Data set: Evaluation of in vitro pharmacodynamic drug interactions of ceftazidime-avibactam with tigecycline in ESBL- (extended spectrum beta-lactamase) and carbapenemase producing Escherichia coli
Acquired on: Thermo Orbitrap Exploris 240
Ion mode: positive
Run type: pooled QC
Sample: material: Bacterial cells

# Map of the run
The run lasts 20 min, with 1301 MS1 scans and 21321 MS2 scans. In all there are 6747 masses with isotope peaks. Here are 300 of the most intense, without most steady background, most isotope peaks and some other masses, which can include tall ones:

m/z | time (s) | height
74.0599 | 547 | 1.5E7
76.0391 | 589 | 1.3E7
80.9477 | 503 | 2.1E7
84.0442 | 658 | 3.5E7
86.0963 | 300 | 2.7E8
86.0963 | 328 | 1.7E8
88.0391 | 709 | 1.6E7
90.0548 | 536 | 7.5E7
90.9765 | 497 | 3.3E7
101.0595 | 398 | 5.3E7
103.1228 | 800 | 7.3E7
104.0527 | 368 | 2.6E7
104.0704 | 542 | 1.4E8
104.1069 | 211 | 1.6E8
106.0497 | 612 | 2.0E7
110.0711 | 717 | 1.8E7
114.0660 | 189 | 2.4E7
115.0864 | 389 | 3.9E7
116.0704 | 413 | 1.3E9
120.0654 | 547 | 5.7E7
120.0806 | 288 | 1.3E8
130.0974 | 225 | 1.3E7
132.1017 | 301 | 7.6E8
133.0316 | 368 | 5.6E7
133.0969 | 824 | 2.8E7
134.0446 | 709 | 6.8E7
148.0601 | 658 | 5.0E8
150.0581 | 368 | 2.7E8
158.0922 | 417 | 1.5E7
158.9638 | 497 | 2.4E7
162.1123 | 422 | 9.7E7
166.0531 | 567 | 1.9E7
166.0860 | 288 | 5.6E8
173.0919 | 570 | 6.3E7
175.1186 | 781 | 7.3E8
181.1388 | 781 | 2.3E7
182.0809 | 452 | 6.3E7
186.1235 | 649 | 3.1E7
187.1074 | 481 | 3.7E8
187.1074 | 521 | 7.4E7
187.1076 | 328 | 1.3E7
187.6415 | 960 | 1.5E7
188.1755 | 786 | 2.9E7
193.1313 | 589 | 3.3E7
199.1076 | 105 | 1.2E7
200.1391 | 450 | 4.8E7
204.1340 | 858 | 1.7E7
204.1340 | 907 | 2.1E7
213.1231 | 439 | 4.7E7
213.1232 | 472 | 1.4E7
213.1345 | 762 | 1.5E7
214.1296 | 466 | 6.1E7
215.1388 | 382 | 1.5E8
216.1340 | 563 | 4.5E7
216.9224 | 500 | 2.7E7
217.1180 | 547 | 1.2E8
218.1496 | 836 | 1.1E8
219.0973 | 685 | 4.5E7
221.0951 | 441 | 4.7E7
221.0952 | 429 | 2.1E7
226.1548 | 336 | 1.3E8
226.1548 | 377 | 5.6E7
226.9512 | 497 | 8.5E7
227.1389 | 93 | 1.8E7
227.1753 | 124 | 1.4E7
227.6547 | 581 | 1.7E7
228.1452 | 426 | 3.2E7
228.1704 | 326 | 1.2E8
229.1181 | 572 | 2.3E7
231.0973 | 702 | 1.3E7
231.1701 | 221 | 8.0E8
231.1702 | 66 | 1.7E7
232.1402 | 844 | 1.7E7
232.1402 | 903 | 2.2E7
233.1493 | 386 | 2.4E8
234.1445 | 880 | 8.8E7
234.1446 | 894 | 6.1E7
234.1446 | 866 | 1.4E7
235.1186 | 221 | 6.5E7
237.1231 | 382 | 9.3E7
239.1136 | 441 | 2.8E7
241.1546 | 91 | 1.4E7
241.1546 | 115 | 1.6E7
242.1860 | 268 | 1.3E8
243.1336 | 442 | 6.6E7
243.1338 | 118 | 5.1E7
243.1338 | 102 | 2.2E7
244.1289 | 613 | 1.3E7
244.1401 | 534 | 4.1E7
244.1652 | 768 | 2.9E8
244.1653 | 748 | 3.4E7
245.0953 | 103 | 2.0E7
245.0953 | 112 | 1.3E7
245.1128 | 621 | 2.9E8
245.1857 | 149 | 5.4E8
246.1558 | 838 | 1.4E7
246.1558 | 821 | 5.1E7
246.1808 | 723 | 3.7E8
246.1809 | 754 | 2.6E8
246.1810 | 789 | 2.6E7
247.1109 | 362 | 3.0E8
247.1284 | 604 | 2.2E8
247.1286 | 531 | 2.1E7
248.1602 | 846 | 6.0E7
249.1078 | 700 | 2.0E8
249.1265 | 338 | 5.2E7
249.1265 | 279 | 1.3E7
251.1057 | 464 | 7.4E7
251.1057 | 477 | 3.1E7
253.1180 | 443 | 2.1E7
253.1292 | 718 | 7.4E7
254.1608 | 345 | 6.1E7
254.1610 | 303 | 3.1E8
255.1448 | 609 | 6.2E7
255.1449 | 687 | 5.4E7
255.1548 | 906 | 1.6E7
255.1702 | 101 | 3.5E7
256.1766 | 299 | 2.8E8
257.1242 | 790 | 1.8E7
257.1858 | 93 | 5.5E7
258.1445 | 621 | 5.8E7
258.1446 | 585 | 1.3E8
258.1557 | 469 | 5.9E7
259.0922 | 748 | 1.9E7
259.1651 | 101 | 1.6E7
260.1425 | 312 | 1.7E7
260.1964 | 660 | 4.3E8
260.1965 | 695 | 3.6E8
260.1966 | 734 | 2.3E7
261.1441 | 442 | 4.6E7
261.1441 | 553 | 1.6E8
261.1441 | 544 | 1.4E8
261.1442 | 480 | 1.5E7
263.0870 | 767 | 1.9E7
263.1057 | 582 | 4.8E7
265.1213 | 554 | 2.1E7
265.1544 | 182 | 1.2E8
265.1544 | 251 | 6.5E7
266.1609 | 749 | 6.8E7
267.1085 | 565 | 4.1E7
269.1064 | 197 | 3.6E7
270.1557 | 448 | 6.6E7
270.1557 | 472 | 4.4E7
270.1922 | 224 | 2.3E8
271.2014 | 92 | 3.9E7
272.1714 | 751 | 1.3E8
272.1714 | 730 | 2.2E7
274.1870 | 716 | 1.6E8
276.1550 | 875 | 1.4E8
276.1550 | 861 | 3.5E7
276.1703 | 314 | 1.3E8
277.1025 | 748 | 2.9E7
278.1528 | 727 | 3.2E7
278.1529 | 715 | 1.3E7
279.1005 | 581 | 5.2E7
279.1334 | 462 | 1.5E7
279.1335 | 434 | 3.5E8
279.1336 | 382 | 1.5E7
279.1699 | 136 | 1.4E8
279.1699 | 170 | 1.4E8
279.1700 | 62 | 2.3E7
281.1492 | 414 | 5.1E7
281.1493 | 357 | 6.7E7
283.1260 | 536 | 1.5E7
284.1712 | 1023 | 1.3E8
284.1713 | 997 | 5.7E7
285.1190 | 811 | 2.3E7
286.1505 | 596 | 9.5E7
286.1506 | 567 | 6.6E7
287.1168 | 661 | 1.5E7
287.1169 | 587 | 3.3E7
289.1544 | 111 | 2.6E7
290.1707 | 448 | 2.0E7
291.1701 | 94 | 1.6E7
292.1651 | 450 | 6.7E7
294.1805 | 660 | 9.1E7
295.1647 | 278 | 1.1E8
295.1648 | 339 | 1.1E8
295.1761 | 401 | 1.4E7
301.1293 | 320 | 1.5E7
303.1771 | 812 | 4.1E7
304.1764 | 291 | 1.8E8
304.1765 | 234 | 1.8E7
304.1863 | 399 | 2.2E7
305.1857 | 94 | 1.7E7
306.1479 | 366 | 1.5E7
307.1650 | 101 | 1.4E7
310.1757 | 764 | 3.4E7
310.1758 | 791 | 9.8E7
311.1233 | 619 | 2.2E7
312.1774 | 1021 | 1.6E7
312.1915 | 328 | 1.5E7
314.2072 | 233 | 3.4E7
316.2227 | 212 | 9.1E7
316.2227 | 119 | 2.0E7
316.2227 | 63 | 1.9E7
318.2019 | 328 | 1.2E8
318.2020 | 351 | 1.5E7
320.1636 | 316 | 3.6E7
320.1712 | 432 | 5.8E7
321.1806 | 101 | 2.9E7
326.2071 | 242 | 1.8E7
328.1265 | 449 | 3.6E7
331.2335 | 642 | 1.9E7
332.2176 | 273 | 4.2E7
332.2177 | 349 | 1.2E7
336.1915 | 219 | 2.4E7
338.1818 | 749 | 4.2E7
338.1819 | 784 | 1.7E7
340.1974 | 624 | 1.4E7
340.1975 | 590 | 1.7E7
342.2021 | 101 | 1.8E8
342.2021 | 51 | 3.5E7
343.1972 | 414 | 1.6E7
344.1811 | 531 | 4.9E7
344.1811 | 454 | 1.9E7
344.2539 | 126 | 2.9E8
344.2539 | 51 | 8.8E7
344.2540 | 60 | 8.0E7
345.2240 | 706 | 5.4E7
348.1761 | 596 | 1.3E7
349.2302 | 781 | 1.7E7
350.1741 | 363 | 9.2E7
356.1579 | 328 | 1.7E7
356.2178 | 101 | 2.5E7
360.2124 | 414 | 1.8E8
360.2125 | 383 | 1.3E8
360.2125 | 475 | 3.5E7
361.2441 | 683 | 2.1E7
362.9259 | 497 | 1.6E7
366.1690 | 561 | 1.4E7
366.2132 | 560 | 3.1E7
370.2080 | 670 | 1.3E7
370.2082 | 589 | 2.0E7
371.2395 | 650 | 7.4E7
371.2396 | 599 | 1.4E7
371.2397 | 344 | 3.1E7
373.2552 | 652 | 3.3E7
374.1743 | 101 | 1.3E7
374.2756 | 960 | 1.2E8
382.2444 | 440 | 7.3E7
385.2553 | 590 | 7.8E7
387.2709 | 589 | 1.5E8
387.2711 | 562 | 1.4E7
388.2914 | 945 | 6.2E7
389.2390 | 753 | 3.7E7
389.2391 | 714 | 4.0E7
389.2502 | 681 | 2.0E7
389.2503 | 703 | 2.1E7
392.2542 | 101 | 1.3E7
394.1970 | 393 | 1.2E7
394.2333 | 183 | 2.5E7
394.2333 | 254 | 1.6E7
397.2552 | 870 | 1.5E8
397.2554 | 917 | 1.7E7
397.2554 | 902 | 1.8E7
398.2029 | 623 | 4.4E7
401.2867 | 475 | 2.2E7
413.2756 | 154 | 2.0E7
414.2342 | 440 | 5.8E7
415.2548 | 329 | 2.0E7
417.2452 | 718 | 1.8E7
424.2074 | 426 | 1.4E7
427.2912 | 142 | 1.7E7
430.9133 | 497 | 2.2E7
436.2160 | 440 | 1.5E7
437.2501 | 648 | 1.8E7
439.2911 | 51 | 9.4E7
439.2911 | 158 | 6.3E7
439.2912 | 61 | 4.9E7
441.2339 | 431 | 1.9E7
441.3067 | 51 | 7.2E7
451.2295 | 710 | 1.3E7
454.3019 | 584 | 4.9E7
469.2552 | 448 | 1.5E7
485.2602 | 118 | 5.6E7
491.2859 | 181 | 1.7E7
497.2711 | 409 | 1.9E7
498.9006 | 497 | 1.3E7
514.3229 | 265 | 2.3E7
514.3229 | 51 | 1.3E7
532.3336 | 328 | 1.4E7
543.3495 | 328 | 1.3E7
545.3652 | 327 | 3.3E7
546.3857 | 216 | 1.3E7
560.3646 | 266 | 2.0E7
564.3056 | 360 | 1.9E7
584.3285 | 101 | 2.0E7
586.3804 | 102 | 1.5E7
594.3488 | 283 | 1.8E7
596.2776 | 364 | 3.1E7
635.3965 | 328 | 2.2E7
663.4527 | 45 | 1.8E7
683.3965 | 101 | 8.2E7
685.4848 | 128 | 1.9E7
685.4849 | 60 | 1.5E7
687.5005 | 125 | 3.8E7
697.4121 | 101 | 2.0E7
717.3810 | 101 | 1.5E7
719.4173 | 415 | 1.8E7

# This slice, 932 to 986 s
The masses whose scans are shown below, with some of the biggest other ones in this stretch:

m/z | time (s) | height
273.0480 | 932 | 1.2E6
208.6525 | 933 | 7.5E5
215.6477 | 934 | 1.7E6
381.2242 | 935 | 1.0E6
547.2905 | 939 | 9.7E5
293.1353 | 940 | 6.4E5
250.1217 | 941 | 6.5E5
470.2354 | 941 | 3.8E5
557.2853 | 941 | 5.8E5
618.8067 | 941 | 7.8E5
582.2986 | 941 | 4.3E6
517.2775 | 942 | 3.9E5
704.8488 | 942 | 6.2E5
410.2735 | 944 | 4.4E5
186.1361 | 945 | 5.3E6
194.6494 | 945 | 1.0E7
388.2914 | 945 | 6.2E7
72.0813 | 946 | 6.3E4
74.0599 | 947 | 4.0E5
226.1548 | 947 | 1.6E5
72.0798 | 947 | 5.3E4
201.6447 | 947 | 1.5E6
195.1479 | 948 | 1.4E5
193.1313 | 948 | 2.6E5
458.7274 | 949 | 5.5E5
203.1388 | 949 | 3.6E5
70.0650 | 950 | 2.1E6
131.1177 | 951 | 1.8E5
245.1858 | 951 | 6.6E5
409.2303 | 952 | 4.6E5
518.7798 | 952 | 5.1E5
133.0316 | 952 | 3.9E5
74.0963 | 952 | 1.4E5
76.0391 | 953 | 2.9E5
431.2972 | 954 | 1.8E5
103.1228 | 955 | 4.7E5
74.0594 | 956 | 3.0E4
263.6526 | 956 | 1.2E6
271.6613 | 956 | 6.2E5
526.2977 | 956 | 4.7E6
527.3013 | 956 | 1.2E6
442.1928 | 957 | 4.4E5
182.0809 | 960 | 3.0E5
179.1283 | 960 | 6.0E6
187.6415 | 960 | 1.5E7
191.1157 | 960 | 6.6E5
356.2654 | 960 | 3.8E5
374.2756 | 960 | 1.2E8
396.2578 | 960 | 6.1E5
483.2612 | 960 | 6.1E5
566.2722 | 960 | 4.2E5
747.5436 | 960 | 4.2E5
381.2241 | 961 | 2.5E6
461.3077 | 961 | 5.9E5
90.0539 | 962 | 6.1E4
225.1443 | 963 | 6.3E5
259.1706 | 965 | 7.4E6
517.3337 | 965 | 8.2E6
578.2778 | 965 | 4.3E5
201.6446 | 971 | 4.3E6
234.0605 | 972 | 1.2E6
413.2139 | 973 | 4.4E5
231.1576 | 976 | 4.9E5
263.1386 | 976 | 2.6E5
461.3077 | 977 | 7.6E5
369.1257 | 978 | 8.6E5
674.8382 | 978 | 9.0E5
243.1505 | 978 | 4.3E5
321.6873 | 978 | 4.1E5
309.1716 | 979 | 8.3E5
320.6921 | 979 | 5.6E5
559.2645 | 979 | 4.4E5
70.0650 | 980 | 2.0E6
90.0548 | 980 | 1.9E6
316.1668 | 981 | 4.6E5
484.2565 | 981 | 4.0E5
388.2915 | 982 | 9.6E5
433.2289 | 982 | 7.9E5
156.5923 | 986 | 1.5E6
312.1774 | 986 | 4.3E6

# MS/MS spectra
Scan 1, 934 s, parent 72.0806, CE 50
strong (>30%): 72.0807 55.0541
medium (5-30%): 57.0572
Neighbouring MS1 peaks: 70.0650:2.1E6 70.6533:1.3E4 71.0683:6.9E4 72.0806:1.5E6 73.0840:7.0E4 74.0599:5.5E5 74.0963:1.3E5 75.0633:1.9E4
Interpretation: The ion is C4H10N+. May be an in-source fragment. Estimated probability 1.00.
Peak assignments:
  72.0807 = precursor
  55.0541 = C4H7+ (NH3 lost)

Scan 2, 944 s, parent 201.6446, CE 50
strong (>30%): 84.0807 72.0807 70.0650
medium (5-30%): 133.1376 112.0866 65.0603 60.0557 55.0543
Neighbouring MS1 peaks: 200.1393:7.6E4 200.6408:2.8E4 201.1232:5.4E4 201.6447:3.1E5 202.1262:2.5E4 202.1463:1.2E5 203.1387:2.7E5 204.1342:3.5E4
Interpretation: No annotation.

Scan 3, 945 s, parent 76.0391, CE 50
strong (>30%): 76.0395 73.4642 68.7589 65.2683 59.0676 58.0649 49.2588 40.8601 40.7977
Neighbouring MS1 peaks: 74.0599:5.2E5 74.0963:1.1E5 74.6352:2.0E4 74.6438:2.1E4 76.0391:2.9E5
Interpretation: Best ion formula, uncertain: C2H6NO2+. Some main peaks are unassigned, so the spectrum may be mixed.

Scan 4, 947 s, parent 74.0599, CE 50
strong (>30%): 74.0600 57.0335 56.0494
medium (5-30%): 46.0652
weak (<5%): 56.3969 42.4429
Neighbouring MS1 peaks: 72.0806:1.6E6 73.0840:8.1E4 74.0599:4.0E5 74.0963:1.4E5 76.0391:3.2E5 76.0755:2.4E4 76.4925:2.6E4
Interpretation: Ion C3H8NO+, likely [M+H]+ of C3H7NO; structure open. Estimated probability 0.89.
Candidates for C3H7NO [M+H]+, with the chance of each:
  Aminoacetone, CC(=O)CN (0.39)
  Propanamide, CCC(N)=O (0.09)
  2-aminoprop-2-en-1-ol, C=C(N)CO (0.03)
  none of these (0.49)
Peak assignments:
  74.0600 = precursor
  57.0335 = C3H5O+ (NH3 lost)
  56.0494 = C3H6N+ (H2O lost)
  46.0652 = C2H8N+ (CO lost)

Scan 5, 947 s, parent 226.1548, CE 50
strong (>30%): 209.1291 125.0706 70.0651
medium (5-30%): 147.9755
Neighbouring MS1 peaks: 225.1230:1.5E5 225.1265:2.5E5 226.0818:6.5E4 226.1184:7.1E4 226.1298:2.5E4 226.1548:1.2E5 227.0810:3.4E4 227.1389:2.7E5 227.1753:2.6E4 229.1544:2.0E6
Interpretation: Ion C11H20N3O2+, likely [M+H]+ of C11H19N3O2; structure open. Estimated probability 0.72. The spectrum may be mixed.
Peak assignments:
  209.1291 = C11H17N2O2+ (NH3 lost)
  125.0706 = C6H9N2O+
  70.0651 = C4H8N+

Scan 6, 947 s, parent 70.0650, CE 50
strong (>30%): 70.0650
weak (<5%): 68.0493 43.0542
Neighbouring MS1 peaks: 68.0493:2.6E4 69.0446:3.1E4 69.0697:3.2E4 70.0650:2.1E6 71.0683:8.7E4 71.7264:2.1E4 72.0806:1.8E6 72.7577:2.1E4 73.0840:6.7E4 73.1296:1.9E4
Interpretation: The ion is C4H8N+. Estimated probability 0.99.
Peak assignments:
  70.0650 = precursor
  43.0542 = C3H7+ (HCN lost)

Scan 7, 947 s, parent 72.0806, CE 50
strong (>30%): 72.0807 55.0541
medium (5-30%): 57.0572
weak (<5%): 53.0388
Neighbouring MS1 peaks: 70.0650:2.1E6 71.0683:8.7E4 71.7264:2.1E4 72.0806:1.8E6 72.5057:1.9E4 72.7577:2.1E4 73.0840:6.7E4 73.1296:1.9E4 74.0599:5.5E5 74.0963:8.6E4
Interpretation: The ion is C4H10N+. Estimated probability 1.00.
Peak assignments:
  72.0807 = precursor
  55.0541 = C4H7+ (NH3 lost)

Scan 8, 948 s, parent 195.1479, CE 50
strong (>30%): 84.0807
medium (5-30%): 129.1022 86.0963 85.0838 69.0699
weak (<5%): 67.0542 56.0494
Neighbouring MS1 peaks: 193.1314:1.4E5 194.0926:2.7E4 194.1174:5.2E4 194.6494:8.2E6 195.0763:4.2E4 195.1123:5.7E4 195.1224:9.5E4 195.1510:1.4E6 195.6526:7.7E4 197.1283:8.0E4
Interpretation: By mass alone: 129.1022 C6H13N2O+, 86.0963 C5H12N+, 84.0807 C5H10N+, 69.0699 C5H9+. The spectrum may be mixed.

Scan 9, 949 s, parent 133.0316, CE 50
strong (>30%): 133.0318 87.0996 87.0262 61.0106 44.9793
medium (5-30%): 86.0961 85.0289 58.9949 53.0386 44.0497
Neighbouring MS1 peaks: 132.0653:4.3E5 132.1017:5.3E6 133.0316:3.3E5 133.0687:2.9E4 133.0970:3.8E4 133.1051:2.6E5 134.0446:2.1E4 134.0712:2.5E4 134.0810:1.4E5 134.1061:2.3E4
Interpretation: Neutral losses: CH2O2 to 87.0262. By mass alone: 53.0386 C4H5+. The spectrum may be mixed.

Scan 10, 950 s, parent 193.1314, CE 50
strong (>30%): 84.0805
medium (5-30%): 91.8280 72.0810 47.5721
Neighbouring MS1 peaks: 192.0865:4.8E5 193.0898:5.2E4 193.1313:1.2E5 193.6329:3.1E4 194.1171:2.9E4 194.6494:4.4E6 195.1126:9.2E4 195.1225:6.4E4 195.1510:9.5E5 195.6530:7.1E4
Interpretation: Best ion formula, uncertain: C9H18N2NaO+. Another ion of the same compound would help confirm this. Estimated probability 0.75.
Peak assignments:
  84.0805 = C5H10N+
  72.0810 = C4H10N+

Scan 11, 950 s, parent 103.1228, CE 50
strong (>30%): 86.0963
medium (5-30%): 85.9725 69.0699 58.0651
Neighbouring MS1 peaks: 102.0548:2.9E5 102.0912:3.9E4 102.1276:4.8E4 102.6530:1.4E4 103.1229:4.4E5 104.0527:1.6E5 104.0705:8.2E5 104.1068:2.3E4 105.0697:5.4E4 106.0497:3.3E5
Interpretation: Likely Cadaverine, NCCCCCN (C5H14N2, [M+H]+). Estimated probability 0.75. Likely class: Organonitrogen compounds.
Candidates for C5H14N2 [M+H]+, with the chance of each:
  Cadaverine, NCCCCCN (0.75)
  none of these (0.25)
Peak assignments:
  86.0963 = C5H12N+ (NH3 lost)
  58.0651 = C3H8N+ (C2H7N lost)

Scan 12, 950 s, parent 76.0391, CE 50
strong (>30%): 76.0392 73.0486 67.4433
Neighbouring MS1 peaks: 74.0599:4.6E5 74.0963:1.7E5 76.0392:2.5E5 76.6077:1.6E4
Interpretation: Best ion formula, uncertain: C2H6NO2+. This scan alone may not settle the call.

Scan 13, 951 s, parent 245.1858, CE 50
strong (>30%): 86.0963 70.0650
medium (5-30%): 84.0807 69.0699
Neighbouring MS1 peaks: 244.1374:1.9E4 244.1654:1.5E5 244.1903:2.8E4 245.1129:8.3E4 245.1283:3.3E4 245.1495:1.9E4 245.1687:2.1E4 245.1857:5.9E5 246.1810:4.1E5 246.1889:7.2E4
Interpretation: Tentatively H-Leu-Ile-OH, CCC(C)C(NC(=O)C(N)CC(C)C)C(=O)O or a related isomer (C12H24N2O3, [M+H]+). Estimated probability 0.58. Likely class: Carboxylic acids and derivatives.
Peak assignments:
  86.0963 = C5H12N+
  84.0807 = C5H10N+
  70.0650 = C4H8N+
  69.0699 = C5H9+

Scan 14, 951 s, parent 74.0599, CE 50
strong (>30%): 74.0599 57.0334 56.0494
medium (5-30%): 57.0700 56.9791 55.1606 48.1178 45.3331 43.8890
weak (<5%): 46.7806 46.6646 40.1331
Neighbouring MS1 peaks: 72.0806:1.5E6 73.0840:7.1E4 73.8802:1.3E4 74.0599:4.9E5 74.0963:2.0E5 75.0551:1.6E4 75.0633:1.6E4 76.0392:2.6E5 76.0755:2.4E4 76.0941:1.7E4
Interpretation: Ion C3H8NO+, likely [M+H]+ of C3H7NO; structure open. Estimated probability 0.92.
Candidates for C3H7NO [M+H]+, with the chance of each:
  Aminoacetone, CC(=O)CN (0.46)
  none of these (0.54)
Peak assignments:
  74.0599 = precursor
  57.0334 = C3H5O+ (NH3 lost)
  56.0494 = C3H6N+ (H2O lost)

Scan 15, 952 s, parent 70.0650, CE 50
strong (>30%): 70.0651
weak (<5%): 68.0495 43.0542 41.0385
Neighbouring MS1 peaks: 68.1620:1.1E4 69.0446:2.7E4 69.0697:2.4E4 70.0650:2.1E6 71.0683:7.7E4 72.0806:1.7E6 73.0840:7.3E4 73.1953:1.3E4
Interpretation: The ion is C4H8N+. Estimated probability 0.99.
Peak assignments:
  70.0651 = precursor
  43.0542 = C3H7+ (HCN lost)
  41.0385 = C3H5+ (CH3N lost)

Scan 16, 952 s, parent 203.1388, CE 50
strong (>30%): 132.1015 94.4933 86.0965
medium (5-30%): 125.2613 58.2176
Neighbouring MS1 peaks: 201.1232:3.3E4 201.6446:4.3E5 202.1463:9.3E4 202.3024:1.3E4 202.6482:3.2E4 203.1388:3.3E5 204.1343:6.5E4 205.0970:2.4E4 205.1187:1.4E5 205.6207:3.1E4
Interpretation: Ion C9H19N2O3+, likely [M+H]+ of C9H18N2O3; structure open. Estimated probability 0.98. Likely class: Carboxylic acids and derivatives.
Candidates for C9H18N2O3 [M+H]+, with the chance of each:
  Ala-Leu, CC(C)CC(NC(=O)C(C)N)C(=O)O (0.39)
  Ala-Ile, CCC(C)C(NC(=O)C(C)N)C(=O)O (0.10)
  none of these (0.51)
Peak assignments:
  132.1015 = C6H14NO2+ (C3H5NO lost)
  86.0965 = C5H12N+

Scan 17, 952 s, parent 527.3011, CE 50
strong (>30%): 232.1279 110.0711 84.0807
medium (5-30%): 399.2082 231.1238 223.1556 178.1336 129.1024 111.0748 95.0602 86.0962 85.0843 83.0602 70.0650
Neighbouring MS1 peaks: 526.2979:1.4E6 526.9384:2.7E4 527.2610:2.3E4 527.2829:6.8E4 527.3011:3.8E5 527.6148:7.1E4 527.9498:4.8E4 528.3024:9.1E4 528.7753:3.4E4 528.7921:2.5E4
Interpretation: Ion C23H40N7O7+, likely [M+H]+ of C23H39N7O7; structure open. Estimated probability 0.93. Likely class: Polypeptides. The selected precursor is its M+1 isotope peak.

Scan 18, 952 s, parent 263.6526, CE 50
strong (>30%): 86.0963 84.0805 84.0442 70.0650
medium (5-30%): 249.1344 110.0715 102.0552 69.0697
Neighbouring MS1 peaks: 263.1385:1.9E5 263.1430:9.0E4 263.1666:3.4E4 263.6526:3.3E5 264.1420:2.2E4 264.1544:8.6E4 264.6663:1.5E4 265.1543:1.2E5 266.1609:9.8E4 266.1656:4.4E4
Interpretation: No confident match or formula.

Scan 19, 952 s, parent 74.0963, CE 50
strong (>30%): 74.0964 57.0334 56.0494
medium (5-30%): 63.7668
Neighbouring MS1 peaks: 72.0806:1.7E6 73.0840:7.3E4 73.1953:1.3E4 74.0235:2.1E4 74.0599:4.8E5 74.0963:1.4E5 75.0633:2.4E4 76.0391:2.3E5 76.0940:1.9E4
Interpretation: The ion is C4H12N+. The spectrum may be mixed.

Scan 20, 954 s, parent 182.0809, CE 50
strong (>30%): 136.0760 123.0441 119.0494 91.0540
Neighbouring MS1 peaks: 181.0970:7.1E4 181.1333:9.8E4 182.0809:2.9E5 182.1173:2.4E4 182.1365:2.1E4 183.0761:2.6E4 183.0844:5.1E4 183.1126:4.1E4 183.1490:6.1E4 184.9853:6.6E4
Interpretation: Tentatively Tyrosine, NC(Cc1ccc(O)cc1)C(=O)O or a related isomer (C9H11NO3, [M+H]+). Estimated probability 0.59.
Candidates for C9H11NO3 [M+H]+, with the chance of each:
  Tyrosine, NC(Cc1ccc(O)cc1)C(=O)O (0.48)
  3-Hydroxyphenylalanine, NC(Cc1cccc(O)c1)C(=O)O (0.06)
  o-Tyrosine, NC(Cc1ccccc1O)C(=O)O (0.05)
  none of these (0.41)
Peak assignments:
  136.0760 = C8H10NO+ (CH2O2 lost)
  123.0441 = C7H7O2+ (C2H5NO lost)
  119.0494 = C8H7O+ (CH5NO2 lost)
  91.0540 = C7H7+ (C2H5NO3 lost)

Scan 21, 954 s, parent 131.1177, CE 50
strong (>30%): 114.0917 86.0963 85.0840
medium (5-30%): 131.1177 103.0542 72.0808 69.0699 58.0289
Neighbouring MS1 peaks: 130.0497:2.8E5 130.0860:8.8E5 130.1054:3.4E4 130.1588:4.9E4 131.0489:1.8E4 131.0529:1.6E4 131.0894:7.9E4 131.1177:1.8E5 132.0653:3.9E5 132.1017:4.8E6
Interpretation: The ion is C6H15N2O+. Estimated probability 1.00. Likely class: Carboxylic acids and derivatives.
Peak assignments:
  131.1177 = precursor
  114.0917 = C6H12NO+ (NH3 lost)
  86.0963 = C5H12N+ (CH3NO lost)
  72.0808 = C4H10N+ (C2H5NO lost)
  69.0699 = C5H9+ (CH6N2O lost)
  58.0289 = C2H4NO+ (C4H11N lost)

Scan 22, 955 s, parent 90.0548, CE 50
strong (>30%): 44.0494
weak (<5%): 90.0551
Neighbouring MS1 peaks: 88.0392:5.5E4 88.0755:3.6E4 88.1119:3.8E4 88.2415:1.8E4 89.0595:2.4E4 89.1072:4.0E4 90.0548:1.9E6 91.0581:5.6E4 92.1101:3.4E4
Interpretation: Ion C3H8NO2+, likely [M+H]+ of C3H7NO2; structure open. Estimated probability 0.76.
Peak assignments:
  90.0551 = precursor
  44.0494 = C2H6N+ (CH2O2 lost)

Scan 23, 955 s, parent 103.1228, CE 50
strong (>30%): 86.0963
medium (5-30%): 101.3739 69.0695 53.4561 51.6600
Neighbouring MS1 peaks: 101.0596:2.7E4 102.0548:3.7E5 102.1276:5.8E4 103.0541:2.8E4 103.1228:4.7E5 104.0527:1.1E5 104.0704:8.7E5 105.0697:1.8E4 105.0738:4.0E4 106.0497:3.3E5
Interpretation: [M+H]+ of C5H14N2: Cadaverine, NCCCCCN. Estimated probability 0.91. Likely class: Organonitrogen compounds.
Candidates for C5H14N2 [M+H]+, with the chance of each:
  Cadaverine, NCCCCCN (0.91)
  none of these (0.09)
Peak assignments:
  86.0963 = C5H12N+ (NH3 lost)

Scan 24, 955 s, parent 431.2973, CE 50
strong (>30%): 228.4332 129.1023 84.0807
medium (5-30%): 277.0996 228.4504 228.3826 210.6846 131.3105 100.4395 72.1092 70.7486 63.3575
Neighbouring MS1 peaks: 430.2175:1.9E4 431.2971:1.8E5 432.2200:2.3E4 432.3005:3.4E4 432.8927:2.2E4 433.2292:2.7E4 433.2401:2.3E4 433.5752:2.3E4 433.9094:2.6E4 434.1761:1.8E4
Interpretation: The ion is C19H39N6O5+. This scan alone may not settle the call. Some main peaks are unassigned, so the spectrum may be mixed.

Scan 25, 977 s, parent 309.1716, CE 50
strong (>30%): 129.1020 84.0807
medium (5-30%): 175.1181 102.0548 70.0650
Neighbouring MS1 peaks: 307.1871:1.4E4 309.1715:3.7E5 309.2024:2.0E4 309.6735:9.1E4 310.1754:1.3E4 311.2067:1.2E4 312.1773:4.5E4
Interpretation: By mass alone: 129.1020 C6H13N2O+, 102.0548 C4H8NO2+, 84.0807 C5H10N+, 70.0650 C4H8N+.

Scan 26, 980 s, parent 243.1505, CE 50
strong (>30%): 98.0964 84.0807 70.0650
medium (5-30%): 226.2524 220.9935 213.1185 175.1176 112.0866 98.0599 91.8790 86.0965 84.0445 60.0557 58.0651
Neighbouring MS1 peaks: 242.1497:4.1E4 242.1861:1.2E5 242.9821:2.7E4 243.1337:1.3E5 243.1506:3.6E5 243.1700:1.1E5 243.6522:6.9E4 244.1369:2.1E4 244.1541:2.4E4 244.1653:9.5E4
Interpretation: Best ion formula, uncertain: C12H21N2O3+. The selected precursor is its M+2 isotope peak. Estimated probability 0.63.

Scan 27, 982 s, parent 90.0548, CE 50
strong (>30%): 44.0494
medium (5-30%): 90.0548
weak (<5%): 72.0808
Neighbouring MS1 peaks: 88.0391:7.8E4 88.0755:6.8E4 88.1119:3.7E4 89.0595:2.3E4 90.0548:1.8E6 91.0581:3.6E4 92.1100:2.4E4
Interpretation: [M+H]+ of C3H7NO2; best candidate, uncertain: Alanine, CC(N)C(=O)O. Estimated probability 0.51. Likely class: Carboxylic acids and derivatives.
Candidates for C3H7NO2 [M+H]+, with the chance of each:
  Alanine, CC(N)C(=O)O (0.51)
  Sarcosine, CNCC(=O)O (0.13)
  none of these (0.36)
Peak assignments:
  90.0548 = precursor
  44.0494 = C2H6N+ (CH2O2 lost)

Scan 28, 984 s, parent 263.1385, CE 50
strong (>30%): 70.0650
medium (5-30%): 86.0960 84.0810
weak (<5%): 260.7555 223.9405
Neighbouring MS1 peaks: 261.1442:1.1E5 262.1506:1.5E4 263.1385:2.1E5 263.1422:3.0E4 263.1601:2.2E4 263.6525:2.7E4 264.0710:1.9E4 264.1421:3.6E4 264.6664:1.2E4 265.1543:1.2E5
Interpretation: Best ion formula, uncertain: C14H19N2O3+. Estimated probability 0.83.
Peak assignments:
  86.0960 = C5H12N+
  84.0810 = C5H10N+
  70.0650 = C4H8N+

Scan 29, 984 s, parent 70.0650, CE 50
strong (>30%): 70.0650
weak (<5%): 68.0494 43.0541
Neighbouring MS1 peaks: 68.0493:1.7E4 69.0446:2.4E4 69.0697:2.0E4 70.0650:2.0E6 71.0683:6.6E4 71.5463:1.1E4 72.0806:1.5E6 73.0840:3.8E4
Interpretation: The ion is C4H8N+.

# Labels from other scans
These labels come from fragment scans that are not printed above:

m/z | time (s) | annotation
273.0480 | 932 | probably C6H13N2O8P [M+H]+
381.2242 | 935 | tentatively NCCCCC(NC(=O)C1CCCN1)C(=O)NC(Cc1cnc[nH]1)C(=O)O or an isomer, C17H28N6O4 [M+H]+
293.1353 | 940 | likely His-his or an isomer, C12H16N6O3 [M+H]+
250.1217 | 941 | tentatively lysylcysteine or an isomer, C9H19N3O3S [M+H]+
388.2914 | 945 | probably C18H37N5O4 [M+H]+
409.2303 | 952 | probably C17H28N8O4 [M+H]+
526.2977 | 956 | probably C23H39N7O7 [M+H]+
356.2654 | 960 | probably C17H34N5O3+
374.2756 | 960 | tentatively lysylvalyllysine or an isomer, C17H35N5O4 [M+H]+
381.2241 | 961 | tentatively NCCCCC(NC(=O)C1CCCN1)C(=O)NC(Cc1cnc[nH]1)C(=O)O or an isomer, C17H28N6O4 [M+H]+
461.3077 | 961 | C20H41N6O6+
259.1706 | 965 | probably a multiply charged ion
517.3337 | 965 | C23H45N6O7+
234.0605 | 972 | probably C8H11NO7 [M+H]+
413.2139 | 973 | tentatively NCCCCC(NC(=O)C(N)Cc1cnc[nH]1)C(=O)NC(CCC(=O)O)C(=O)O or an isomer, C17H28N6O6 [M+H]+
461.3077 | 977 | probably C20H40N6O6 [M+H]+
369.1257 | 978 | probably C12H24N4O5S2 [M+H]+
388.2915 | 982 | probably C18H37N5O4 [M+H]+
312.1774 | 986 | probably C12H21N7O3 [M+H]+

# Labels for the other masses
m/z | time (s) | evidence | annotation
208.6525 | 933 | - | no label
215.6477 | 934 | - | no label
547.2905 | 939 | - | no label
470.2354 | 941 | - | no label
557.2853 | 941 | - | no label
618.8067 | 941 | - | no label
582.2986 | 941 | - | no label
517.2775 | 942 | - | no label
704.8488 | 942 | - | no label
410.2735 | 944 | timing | probably [M+Na]+ of the molecule that gives 388.2914 (C18H37N5O4)
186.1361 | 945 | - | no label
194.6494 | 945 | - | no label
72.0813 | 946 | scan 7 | C4H10N+
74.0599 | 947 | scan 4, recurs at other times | probably C3H7NO [M+H]+ (perhaps background, or a peak's tail)
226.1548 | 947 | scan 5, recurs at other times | probably C11H19N3O2 [M+H]+ (the spectrum may be mixed) (perhaps background, or a peak's tail)
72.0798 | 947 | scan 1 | C4H10N+
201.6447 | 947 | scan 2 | no label
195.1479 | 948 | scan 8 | no label
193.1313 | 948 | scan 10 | tentatively C9H18N2NaO+
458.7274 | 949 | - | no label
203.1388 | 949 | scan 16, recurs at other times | probably C9H18N2O3 [M+H]+ (perhaps background, or a peak's tail)
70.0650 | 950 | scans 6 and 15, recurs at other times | C4H8N+ (perhaps background, or a peak's tail)
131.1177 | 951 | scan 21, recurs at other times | C6H15N2O+ (perhaps background, or a peak's tail)
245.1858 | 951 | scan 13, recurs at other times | tentatively H-Leu-Ile-OH or an isomer, C12H24N2O3 [M+H]+ (perhaps background, or a peak's tail)
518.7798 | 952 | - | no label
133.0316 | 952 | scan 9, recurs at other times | no label (perhaps background, or a peak's tail)
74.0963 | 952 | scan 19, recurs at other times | probably C4H12N+ (the spectrum may be mixed) (perhaps background, or a peak's tail)
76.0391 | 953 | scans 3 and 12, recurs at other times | tentatively C2H6NO2+ (the spectrum may be mixed) (perhaps background, or a peak's tail)
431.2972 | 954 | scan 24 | probably C19H39N6O5+ (the spectrum may be mixed)
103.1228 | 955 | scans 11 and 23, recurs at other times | likely Cadaverine, C5H14N2 [M+H]+ (perhaps background, or a peak's tail)
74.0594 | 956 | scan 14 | probably C3H7NO [M+H]+
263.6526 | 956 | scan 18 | no label
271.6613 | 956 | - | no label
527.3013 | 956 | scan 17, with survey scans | probably an isotope peak of 526.2977
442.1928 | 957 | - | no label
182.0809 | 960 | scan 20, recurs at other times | tentatively Tyrosine or an isomer, C9H11NO3 [M+H]+ (perhaps background, or a peak's tail)
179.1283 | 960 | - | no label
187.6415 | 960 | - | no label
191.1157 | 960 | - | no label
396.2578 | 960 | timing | probably [M+Na]+ of the molecule that gives 374.2756 (tentatively lysylvalyllysine or an isomer)
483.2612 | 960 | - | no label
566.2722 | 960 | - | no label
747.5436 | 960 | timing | probably [2M+H]+ of the molecule that gives 374.2756 (tentatively lysylvalyllysine or an isomer)
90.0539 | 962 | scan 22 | probably C3H7NO2 [M+H]+
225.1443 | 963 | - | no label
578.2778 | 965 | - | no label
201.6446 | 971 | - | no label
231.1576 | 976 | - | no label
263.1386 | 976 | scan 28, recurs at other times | tentatively C14H19N2O3+ (perhaps background, or a peak's tail)
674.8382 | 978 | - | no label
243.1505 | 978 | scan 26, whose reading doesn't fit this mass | no label
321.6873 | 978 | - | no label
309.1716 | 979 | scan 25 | no label
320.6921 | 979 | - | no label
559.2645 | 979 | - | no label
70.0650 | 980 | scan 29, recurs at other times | probably C4H8N+ (perhaps background, or a peak's tail)
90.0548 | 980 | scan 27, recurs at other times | tentatively Alanine, C3H7NO2 [M+H]+ (perhaps background, or a peak's tail)
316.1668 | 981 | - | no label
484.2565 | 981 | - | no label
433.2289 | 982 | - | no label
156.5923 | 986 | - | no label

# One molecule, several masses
- At 945 s, 2 masses probably come from one molecule, C18H37N5O4: 388.2914 [M+H]+ and 410.2735 [M+Na]+.
- At 960 s, 3 masses probably come from one molecule, tentatively lysylvalyllysine or an isomer (C17H35N5O4): 374.2756 [M+H]+, 396.2578 [M+Na]+ and 747.5436 [2M+H]+.